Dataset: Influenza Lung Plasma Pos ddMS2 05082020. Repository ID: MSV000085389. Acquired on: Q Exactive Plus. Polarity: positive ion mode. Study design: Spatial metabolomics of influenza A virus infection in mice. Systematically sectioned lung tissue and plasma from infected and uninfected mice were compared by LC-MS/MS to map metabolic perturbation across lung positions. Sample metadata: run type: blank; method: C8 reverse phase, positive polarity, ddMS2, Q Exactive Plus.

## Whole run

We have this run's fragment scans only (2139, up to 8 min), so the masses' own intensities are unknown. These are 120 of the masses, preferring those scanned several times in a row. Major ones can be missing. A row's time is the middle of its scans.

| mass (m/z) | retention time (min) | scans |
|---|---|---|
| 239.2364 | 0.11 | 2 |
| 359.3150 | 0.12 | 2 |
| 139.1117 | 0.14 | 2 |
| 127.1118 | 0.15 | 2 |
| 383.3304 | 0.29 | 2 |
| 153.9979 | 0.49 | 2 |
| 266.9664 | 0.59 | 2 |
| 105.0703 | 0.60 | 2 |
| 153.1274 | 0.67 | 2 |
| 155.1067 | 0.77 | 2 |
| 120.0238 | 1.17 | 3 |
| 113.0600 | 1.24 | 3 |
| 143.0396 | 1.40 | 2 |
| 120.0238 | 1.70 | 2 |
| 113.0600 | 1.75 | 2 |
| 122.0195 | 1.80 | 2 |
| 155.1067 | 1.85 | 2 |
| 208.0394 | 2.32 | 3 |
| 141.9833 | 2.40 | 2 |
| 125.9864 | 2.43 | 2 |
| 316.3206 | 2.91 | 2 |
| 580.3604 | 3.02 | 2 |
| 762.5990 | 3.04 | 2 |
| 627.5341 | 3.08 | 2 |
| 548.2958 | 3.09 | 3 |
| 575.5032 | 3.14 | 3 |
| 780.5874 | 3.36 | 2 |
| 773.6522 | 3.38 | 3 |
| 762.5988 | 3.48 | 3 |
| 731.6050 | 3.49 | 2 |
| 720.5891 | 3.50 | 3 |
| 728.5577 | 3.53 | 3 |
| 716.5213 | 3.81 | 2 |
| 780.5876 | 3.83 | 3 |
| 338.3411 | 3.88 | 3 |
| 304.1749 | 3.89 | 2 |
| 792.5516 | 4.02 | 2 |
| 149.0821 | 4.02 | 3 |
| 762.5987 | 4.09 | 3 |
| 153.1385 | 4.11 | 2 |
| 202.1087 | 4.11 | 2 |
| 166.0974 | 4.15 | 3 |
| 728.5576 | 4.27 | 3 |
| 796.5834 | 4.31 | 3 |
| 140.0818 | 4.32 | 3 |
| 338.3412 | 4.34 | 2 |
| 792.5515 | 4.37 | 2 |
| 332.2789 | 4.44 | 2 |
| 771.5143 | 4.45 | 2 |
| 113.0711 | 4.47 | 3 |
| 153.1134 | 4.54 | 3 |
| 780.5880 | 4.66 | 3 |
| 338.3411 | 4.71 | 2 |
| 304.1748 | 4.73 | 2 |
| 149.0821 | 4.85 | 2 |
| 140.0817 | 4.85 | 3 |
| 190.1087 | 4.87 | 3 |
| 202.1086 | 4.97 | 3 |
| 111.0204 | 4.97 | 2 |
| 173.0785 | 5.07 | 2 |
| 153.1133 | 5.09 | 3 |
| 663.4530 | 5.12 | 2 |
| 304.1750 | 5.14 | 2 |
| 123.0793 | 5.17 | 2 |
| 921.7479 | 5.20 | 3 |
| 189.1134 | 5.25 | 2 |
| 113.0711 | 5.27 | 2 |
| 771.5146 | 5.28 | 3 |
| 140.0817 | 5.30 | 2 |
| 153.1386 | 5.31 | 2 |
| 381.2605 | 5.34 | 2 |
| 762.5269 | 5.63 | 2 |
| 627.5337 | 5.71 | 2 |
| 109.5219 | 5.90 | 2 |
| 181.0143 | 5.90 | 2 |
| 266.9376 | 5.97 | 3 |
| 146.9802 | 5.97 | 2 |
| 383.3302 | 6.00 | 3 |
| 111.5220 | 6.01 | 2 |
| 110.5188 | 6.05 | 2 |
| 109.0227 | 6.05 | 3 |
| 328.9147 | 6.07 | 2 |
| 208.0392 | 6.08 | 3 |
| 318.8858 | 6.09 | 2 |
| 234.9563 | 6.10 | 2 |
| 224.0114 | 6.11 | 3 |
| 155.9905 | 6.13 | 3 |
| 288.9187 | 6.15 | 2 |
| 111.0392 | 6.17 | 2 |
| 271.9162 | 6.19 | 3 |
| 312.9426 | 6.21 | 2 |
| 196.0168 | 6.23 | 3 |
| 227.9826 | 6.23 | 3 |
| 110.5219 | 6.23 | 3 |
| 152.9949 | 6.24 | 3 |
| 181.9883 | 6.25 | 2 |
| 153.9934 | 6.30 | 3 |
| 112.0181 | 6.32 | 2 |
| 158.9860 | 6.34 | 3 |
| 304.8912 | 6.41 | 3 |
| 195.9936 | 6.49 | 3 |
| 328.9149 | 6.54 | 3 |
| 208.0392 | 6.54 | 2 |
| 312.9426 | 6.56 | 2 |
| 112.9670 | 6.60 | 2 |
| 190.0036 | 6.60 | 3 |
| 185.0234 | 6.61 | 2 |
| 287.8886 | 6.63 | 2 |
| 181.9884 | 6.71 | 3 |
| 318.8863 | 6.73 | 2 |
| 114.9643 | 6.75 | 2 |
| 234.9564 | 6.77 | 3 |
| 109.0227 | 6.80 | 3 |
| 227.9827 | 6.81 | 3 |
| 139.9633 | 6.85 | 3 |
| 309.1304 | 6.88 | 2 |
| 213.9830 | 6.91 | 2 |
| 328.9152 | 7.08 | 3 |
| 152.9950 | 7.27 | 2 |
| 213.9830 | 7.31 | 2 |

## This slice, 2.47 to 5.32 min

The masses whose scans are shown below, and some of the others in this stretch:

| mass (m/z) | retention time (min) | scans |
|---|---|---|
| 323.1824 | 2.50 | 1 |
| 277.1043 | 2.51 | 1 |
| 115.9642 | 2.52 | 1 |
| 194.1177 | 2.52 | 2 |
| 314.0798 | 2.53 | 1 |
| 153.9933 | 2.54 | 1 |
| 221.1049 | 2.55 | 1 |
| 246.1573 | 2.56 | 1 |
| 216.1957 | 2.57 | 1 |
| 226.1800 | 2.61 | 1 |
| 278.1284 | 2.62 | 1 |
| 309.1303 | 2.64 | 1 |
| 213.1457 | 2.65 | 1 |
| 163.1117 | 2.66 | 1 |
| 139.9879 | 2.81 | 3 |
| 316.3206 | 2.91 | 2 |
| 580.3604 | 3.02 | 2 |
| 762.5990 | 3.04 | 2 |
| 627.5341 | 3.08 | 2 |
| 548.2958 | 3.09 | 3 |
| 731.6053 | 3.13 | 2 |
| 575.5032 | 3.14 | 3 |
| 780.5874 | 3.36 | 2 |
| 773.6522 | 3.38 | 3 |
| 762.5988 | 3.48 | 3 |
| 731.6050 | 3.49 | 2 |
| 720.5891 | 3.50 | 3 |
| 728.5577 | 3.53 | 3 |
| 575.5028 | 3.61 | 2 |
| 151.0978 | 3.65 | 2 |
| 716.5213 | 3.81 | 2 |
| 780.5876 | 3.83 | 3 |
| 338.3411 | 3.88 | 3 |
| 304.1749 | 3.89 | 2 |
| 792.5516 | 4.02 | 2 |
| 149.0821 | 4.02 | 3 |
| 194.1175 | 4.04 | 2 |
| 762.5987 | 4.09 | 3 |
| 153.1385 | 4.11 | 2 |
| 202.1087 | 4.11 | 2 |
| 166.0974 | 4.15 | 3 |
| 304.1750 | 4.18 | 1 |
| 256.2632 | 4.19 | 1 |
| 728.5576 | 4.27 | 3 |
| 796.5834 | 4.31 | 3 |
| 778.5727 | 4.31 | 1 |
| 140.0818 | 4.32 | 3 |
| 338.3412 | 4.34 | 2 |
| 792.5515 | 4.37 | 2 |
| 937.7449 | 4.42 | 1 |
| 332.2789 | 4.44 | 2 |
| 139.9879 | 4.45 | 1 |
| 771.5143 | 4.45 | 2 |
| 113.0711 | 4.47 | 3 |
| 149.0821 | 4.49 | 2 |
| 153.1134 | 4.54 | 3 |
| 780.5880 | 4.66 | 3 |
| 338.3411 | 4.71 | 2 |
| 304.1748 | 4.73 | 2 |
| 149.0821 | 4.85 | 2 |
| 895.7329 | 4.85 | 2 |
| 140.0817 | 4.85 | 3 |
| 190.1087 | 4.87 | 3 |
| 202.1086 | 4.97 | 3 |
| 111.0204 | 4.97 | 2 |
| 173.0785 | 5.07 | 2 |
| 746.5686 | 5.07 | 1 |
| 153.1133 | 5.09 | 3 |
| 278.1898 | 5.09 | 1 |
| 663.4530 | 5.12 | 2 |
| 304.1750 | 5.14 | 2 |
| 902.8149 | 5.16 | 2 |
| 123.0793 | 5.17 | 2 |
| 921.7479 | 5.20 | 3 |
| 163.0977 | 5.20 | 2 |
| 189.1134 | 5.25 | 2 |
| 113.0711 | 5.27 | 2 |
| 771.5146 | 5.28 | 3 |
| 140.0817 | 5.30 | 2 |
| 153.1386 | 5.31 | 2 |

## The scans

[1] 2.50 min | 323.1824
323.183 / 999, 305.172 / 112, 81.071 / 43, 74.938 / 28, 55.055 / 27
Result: Ion formula probably C16H28NaO5+. This scan alone may not settle the call.

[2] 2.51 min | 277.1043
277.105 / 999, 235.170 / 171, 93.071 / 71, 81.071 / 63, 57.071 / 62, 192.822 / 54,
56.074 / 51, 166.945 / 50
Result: Ion formula probably C13H18NaO5+. Another ion of the same compound would help confirm this.

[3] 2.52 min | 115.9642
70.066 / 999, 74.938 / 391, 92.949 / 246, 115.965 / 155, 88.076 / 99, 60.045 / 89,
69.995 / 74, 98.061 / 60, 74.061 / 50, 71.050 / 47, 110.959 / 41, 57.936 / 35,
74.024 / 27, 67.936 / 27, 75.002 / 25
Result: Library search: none. Formula: undetermined.

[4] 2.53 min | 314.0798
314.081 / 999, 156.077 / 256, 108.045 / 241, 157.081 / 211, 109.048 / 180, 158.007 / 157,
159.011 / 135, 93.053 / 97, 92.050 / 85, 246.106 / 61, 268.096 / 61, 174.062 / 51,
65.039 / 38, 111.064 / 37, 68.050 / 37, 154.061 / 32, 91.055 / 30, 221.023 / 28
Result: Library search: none. Formula: undetermined. Low-mass fragments fit 156.077 C6H10N3O2+, 108.045 C6H6NO+, 92.050 C6H6N+, 91.055 C7H7+, 68.050 C4H6N+, 65.039 C5H5+.

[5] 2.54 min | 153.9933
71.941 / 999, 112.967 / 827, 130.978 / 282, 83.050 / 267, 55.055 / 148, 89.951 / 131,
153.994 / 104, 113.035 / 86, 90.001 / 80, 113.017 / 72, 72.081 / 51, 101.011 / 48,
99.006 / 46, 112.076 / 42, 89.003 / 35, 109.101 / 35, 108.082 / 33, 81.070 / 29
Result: Reads as inorganic or metal-containing ion. This scan alone may not settle the call.

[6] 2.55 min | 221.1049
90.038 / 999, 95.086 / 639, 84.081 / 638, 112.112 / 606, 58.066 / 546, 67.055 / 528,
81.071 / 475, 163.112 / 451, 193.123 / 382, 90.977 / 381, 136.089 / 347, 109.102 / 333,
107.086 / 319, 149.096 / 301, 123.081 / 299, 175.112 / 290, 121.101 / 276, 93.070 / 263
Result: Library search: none. Formula: undetermined. Low-mass fragments fit 112.112 C7H14N+, 109.102 C8H13+, 95.086 C7H11+, 93.070 C7H9+, 84.081 C5H10N+, 81.071 C6H9+, 67.055 C5H7+, 58.066 C3H8N+. Often a marker: 84.081 (lysine or pipecolate immonium); isomers are possible.

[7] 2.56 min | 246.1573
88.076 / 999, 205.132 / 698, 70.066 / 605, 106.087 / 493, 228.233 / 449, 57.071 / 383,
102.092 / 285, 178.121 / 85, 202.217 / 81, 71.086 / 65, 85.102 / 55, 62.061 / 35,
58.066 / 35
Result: Ion formula probably C12H21N3NaO+. Another ion of the same compound would help confirm this.
Assigned peaks:
- 205.132 C10H18N2NaO+ loss of C2H3N
- 178.121 C9H17NNaO+ loss of C3H4N2
- 102.092 C5H12NO+
- 88.076 C4H10NO+
- 85.102 C6H13+
- 71.086 C5H11+
- 70.066 C4H8N+
- 57.071 C4H9+

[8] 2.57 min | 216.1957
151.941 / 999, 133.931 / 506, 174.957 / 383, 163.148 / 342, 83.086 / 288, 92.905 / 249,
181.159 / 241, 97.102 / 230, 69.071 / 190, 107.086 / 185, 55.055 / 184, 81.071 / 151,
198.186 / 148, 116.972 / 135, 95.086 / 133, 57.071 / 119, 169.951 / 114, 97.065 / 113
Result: The ion is C12H26NO2+. Some main peaks are unassigned, so the spectrum may be mixed.

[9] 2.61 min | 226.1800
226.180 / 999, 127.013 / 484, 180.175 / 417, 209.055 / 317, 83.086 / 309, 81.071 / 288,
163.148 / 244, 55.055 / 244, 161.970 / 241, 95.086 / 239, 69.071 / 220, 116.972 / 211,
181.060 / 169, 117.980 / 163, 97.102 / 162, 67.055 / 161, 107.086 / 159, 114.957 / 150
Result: The ion is C13H24NO2+.
Assigned peaks:
- 226.180 C13H24NO2+ precursor
- 180.175 C12H22N+ loss of CH2O2
- 163.148 C12H19+ loss of CH5NO2
- 107.086 C8H11+
- 97.102 C7H13+
- 95.086 C7H11+
- 83.086 C6H11+
- 81.071 C6H9+
- 69.071 C5H9+
- 67.055 C5H7+
- 55.055 C4H7+

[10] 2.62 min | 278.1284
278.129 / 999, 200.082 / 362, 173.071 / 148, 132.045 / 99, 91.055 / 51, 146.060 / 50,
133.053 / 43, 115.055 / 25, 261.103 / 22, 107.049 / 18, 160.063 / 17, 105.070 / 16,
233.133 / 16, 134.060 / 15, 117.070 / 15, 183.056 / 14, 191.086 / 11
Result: Likely Coelenteramine, Nc1ncc(-c2ccc(O)cc2)nc1Cc1ccccc1 (C17H15N3O, [M+H]+). Class: Phenols.
Candidates for C17H15N3O [M+H]+, with the chance of each:
- Coelenteramine, Nc1ncc(-c2ccc(O)cc2)nc1Cc1ccccc1: 74%
- not listed: 26%
Assigned peaks:
- 278.129 C17H16N3O+ precursor
- 261.103 C17H13N2O+ loss of NH3
- 200.082 C11H10N3O+ loss of C6H6
- 173.071 C10H9N2O+
- 146.060 C9H8NO+
- 134.060 C8H8NO+
- 133.053 C8H7NO+•
- 132.045 C8H6NO+
- 117.070 C9H9+
- 115.055 C9H7+
- 107.049 C7H7O+
- 105.070 C8H9+
- 91.055 C7H7+ benzyl/tropylium

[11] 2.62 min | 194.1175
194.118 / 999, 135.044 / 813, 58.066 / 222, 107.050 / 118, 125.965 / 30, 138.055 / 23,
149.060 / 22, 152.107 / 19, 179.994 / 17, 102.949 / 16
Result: Ion C11H16NO2+, likely [M]+ of C11H16NO2; structure open.
Candidates for C11H16NO2 [M]+, with the chance of each:
- (4-carboxyphenyl)methyl-trimethylazanium, C[N+](C)(C)Cc1ccc(C(=O)O)cc1: 57%
- (3-carboxyphenyl)methyl-trimethylazanium, C[N+](C)(C)Cc1cccc(C(=O)O)c1: 6%
- not listed: 37%
Assigned peaks:
- 194.118 C11H16NO2+ precursor
- 135.044 C8H7O2+ loss of C3H9N
- 107.050 C7H7O+ loss of C4H9NO
- 58.066 C3H8N+

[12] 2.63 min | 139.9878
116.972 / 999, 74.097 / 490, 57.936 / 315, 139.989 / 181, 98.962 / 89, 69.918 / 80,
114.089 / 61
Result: Reads as inorganic or metal-containing ion. This scan alone may not settle the call.

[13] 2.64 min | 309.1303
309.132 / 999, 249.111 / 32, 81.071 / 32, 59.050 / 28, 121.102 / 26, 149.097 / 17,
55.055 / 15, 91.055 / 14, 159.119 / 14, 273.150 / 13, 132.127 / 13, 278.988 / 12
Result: Ion formula probably C14H22NaO6+.
Candidates for C14H22O6 [M+Na]+, with the chance of each:
- CCCCC(OC(C)=O)C(O)C(O)C1CC=CC(=O)O1: 9%
- COC(=O)C(=CCCCCCOC(C)=O)C(C)C(=O)O (in silico): 4%
- CCCC(CC=C(C(=O)O)C(C)C(=O)OC)OC(C)=O (in silico): 3%
- not listed: 84%
Assigned peaks:
- 309.132 C14H22NaO6+ precursor
- 249.111 C12H18NaO4+ loss of C2H4O2
- 159.119 C12H15+
- 149.097 C10H13O+
- 121.102 C9H13+
- 91.055 C7H7+
- 81.071 C6H9+
- 59.050 C3H7O+
- 55.055 C4H7+

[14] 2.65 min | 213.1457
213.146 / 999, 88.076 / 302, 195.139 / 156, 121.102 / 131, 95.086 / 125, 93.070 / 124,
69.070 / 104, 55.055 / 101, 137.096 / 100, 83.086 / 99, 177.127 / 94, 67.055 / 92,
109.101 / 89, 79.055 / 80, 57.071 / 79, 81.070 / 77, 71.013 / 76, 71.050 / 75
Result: Ion formula probably C10H22NaO3+. Another ion of the same compound would help confirm this.
Assigned peaks:
- 213.146 C10H22NaO3+ precursor
- 121.102 C9H13+
- 109.101 C8H13+
- 95.086 C7H11+
- 93.070 C7H9+
- 83.086 C6H11+
- 81.070 C6H9+
- 79.055 C6H7+
- 71.050 C4H7O+
- 69.070 C5H9+
- 67.055 C5H7+
- 57.071 C4H9+
- 55.055 C4H7+

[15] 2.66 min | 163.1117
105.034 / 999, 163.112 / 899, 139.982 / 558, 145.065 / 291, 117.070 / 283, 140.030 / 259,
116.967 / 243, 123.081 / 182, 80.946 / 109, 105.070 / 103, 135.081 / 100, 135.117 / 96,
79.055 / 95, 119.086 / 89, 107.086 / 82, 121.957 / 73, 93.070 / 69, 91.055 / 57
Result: Ion formula probably C11H15O+.
Assigned peaks:
- 163.112 C11H15O+ precursor
- 135.117 C10H15+ loss of CO
- 135.081 C9H11O+ loss of C2H4
- 123.081 C8H11O+ loss of C3H4
- 119.086 C9H11+ loss of C2H4O
- 117.070 C9H9+ loss of C2H6O
- 107.086 C8H11+ loss of C3H4O
- 105.070 C8H9+ loss of C3H6O
- 105.034 C7H5O+ loss of C4H10
- 93.070 C7H9+ loss of C4H6O
- 91.055 C7H7+ loss of C4H8O
- 79.055 C6H7+ loss of C5H8O

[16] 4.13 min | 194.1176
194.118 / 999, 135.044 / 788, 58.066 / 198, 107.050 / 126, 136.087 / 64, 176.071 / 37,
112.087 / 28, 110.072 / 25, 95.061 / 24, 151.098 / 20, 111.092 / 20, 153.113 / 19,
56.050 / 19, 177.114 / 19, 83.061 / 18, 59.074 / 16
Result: Ion C11H16NO2+, likely [M+H]+ of C11H15NO2; structure open. This scan alone may not settle the call.
Assigned peaks:
- 194.118 C11H16NO2+ precursor
- 135.044 C8H7O2+ loss of C3H9N
- 107.050 C7H7O+ loss of C4H9NO
- 58.066 C3H8N+

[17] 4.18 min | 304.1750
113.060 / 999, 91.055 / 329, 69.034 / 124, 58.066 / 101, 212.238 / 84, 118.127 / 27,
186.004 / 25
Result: Likely C=C(C)C(=O)OCCOCCOCCOC(=O)C(=C)C (C14H22O6, [M+NH4]+). Class: Carboxylic acids and derivatives.
Candidates for C14H22O6 [M+NH4]+, with the chance of each:
- C=C(C)C(=O)OCCOCCOCCOC(=O)C(=C)C: 75%
- not listed: 25%
Assigned peaks:
- 113.060 C6H9O2+
- 91.055 C7H7+
- 69.034 C4H5O+

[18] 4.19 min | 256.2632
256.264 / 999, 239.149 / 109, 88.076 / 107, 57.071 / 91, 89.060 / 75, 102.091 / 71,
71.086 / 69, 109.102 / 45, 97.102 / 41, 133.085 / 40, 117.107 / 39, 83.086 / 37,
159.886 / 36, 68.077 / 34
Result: [M+H]+ of C16H33NO; a weak lead is Palmitamide, CCCCCCCCCCCCCCCC(N)=O or something close to it.
Assigned peaks:
- 256.264 C16H34NO+ precursor
- 109.102 C8H13+
- 102.091 C5H12NO+
- 97.102 C7H13+
- 88.076 C4H10NO+
- 83.086 C6H11+
- 71.086 C5H11+
- 57.071 C4H9+

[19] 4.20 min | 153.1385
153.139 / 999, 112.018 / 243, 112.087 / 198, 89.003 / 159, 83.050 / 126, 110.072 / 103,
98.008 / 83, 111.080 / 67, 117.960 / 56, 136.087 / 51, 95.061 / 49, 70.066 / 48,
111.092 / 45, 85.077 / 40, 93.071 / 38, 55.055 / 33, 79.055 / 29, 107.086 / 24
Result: Ion formula probably C9H17N2+. Another ion of the same compound would help confirm this.

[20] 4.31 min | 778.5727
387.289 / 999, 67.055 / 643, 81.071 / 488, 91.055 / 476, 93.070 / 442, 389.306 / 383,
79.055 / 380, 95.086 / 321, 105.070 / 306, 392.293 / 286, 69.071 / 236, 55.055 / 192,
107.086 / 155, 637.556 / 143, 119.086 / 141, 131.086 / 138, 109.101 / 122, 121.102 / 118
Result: The ion is C45H81NO7P+. Class: Glycerophospholipids.
Assigned peaks:
- 392.293 C24H40O4+•
- 389.306 C25H41O3+
- 131.086 C10H11+
- 121.102 C9H13+
- 119.086 C9H11+
- 109.101 C8H13+
- 107.086 C8H11+
- 105.070 C8H9+
- 95.086 C7H11+
- 93.070 C7H9+
- 91.055 C7H7+
- 81.071 C6H9+
- 79.055 C6H7+
- 69.071 C5H9+
- 67.055 C5H7+
- 55.055 C4H7+

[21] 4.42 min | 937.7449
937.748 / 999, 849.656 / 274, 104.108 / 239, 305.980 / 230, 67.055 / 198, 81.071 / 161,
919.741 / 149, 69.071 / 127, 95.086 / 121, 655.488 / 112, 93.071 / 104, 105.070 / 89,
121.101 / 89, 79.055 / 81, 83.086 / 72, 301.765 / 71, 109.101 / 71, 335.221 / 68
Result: The ion is C57H102NaO8+. Another ion of the same compound would help confirm this.

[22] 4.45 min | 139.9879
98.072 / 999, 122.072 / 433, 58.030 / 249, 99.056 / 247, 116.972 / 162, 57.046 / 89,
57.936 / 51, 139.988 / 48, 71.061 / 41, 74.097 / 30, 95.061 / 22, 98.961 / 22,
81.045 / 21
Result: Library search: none. Formula: undetermined.

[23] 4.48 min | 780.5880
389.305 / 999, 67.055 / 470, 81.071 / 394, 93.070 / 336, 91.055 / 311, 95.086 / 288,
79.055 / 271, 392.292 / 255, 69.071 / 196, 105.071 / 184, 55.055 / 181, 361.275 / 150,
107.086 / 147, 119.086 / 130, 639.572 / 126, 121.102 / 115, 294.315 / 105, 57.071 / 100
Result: The ion is C45H83NO7P+.
Assigned peaks:
- 639.572 C43H75O3+
- 392.292 C24H40O4+•
- 361.275 C23H37O3+
- 121.102 C9H13+
- 119.086 C9H11+
- 107.086 C8H11+
- 105.071 C8H9+
- 95.086 C7H11+
- 93.070 C7H9+
- 91.055 C7H7+
- 81.071 C6H9+
- 79.055 C6H7+
- 69.071 C5H9+
- 67.055 C5H7+
- 57.071 C4H9+
- 55.055 C4H7+

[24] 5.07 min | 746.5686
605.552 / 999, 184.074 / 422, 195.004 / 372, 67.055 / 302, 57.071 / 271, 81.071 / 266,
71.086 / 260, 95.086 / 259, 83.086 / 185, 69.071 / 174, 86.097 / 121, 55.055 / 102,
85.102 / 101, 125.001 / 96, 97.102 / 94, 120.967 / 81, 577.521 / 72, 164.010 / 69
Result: The ion is C41H81NO8P+.
Assigned peaks:
- 605.552 C39H73O4+
- 577.521 C37H69O4+
- 184.074 C5H15NO4P+
- 125.001 C2H6O4P+
- 97.102 C7H13+
- 95.086 C7H11+
- 86.097 C5H12N+
- 85.102 C6H13+
- 83.086 C6H11+
- 81.071 C6H9+
- 71.086 C5H11+
- 69.071 C5H9+
- 67.055 C5H7+
- 57.071 C4H9+
- 55.055 C4H7+

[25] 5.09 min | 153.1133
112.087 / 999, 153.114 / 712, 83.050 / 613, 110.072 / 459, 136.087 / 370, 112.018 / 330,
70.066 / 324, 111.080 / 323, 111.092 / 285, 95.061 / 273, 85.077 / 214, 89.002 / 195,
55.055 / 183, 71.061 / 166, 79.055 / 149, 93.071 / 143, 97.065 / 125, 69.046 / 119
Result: The ion is C7H13N4+.
Assigned peaks:
- 153.114 C7H13N4+ precursor
- 136.087 C7H10N3+ loss of NH3
- 112.087 C5H10N3+ loss of C2H3N
- 111.092 C6H11N2+ loss of CH2N2
- 110.072 C5H8N3+ loss of C2H5N
- 95.061 C5H7N2+ loss of C2H6N2
- 85.077 C4H9N2+ loss of C3H4N2
- 71.061 C3H7N2+ loss of C4H6N2
- 70.066 C4H8N+ loss of C3H5N3
- 69.046 C3H5N2+ loss of C4H8N2
- 55.055 C4H7+ loss of C3H6N4

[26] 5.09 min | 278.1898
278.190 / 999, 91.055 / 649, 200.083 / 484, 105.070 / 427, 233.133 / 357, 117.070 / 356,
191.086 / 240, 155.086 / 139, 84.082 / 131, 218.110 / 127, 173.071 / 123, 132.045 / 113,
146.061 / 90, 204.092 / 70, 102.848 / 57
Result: The ion is C20H24N+.
Assigned peaks:
- 278.190 C20H24N+ precursor
- 233.133 C18H17+ loss of C2H7N
- 218.110 C17H14+•
- 191.086 C15H11+ loss of C5H13N
- 155.086 C12H11+
- 117.070 C9H9+
- 105.070 C8H9+
- 91.055 C7H7+
- 84.082 C5H10N+

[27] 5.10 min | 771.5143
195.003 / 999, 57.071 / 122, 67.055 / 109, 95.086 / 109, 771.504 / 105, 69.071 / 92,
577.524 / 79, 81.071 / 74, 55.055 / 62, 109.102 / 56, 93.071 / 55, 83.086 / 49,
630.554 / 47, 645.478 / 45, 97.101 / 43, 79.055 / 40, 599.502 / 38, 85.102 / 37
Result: Ion C40H77NaO10P+, likely [M+Na]+ of C40H77O10P; structure open.
Assigned peaks:
- 645.478 C39H65O7+
- 577.524 C37H69O4+
- 195.003 C3H9NaO6P+
- 109.102 C8H13+
- 97.101 C7H13+
- 95.086 C7H11+
- 93.071 C7H9+
- 83.086 C6H11+
- 81.071 C6H9+
- 79.055 C6H7+
- 69.071 C5H9+
- 67.055 C5H7+
- 57.071 C4H9+
- 55.055 C4H7+

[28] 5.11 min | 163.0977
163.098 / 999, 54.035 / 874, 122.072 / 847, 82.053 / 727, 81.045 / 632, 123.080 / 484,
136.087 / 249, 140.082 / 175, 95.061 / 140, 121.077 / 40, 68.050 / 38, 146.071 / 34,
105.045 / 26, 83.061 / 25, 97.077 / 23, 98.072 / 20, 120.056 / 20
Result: The ion is C8H11N4+.
Assigned peaks:
- 163.098 C8H11N4+ precursor
- 136.087 C7H10N3+ loss of HCN
- 123.080 C6H9N3+•
- 122.072 C6H8N3+ loss of C2H3N
- 121.077 C7H9N2+ loss of CH2N2
- 95.061 C5H7N2+ loss of C3H4N2
- 81.045 C4H5N2+ loss of C4H6N2
- 68.050 C4H6N+ loss of C4H5N3
- 54.035 C3H4N+

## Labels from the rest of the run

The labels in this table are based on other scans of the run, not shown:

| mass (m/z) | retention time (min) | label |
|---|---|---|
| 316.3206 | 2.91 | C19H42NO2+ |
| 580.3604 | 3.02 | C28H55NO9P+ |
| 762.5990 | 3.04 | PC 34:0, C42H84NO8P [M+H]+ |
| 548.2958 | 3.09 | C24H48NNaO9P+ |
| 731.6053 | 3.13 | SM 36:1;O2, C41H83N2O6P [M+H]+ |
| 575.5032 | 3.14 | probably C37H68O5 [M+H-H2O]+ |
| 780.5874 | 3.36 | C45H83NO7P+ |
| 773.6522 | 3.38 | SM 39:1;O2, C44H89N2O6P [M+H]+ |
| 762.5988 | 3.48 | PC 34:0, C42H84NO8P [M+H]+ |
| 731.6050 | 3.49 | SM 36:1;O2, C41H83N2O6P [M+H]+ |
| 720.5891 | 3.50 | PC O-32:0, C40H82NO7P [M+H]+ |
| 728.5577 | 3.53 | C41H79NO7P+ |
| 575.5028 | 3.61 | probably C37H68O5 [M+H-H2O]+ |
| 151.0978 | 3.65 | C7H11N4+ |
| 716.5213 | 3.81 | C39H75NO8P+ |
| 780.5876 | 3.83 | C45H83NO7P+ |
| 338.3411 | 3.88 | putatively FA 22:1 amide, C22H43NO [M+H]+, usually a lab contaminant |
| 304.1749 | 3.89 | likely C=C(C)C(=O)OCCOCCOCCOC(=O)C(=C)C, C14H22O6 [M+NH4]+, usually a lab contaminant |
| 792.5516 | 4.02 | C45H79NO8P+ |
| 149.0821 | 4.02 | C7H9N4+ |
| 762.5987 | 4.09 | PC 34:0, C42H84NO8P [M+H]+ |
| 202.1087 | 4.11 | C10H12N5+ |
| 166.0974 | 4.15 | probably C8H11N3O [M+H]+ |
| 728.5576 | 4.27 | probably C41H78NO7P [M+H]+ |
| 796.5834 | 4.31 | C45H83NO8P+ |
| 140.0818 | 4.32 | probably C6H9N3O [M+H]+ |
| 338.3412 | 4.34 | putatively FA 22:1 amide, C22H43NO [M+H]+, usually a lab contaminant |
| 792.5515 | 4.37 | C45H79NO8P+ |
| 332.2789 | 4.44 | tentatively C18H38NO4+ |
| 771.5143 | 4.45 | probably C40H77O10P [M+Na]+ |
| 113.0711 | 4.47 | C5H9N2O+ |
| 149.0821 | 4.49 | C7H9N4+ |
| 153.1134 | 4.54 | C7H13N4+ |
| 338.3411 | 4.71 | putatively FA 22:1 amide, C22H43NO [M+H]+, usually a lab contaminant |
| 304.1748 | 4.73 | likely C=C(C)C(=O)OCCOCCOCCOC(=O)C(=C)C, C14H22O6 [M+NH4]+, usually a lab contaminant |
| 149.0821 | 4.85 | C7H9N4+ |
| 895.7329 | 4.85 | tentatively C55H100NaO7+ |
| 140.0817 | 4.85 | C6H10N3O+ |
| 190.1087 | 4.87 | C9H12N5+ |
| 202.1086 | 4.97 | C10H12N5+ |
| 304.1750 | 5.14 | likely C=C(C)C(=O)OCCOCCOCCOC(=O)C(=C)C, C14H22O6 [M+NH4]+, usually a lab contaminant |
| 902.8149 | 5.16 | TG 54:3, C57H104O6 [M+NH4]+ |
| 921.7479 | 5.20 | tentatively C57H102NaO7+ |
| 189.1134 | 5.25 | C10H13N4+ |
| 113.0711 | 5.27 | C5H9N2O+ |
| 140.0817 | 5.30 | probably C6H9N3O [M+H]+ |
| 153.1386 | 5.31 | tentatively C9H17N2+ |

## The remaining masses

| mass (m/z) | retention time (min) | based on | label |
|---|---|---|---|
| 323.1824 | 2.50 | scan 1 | tentatively C16H28NaO5+ |
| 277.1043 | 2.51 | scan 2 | tentatively C13H18NaO5+ |
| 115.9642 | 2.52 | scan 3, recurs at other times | unknown (perhaps background, or a peak's tail) |
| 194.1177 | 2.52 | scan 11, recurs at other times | probably C11H16NO2 [M]+ (perhaps background, or a peak's tail) |
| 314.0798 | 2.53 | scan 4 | unknown |
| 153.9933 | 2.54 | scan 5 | probably an inorganic or metal-containing ion |
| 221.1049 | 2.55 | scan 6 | unknown |
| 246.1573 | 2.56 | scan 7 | tentatively C12H21N3NaO+ |
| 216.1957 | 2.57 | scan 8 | probably C12H26NO2+ (the spectrum may be mixed) |
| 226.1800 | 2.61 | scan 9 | C13H24NO2+ |
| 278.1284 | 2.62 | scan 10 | likely Coelenteramine, C17H15N3O [M+H]+ |
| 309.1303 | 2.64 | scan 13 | tentatively C14H22NaO6+ |
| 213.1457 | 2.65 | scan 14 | tentatively C10H22NaO3+ |
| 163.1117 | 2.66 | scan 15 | tentatively C11H15O+ |
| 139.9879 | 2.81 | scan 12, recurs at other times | probably an inorganic or metal-containing ion (perhaps background, or a peak's tail) |
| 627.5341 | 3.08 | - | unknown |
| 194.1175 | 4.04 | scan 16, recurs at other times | probably C11H15NO2 [M+H]+ (perhaps background, or a peak's tail) |
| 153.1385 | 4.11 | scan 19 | tentatively C9H17N2+ |
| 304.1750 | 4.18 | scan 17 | likely C=C(C)C(=O)OCCOCCOCCOC(=O)C(=C)C, C14H22O6 [M+NH4]+, usually a lab contaminant |
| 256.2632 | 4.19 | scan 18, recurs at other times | tentatively Palmitamide or an isomer, C16H33NO [M+H]+, usually a lab contaminant (perhaps background, or a peak's tail) |
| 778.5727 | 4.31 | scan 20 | C45H81NO7P+ |
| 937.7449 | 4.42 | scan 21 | probably C57H102NaO8+ |
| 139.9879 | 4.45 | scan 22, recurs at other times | unknown (perhaps background, or a peak's tail) |
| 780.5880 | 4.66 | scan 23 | C45H83NO7P+ |
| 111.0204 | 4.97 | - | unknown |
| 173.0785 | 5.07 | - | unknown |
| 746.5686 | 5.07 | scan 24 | C41H81NO8P+ |
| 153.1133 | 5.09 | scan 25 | C7H13N4+ |
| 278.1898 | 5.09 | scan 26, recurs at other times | C20H24N+ (perhaps background, or a peak's tail) |
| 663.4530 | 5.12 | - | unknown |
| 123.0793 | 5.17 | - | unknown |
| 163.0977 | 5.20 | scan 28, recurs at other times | C8H11N4+ (perhaps background, or a peak's tail) |
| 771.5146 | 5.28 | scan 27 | probably C40H77O10P [M+Na]+ |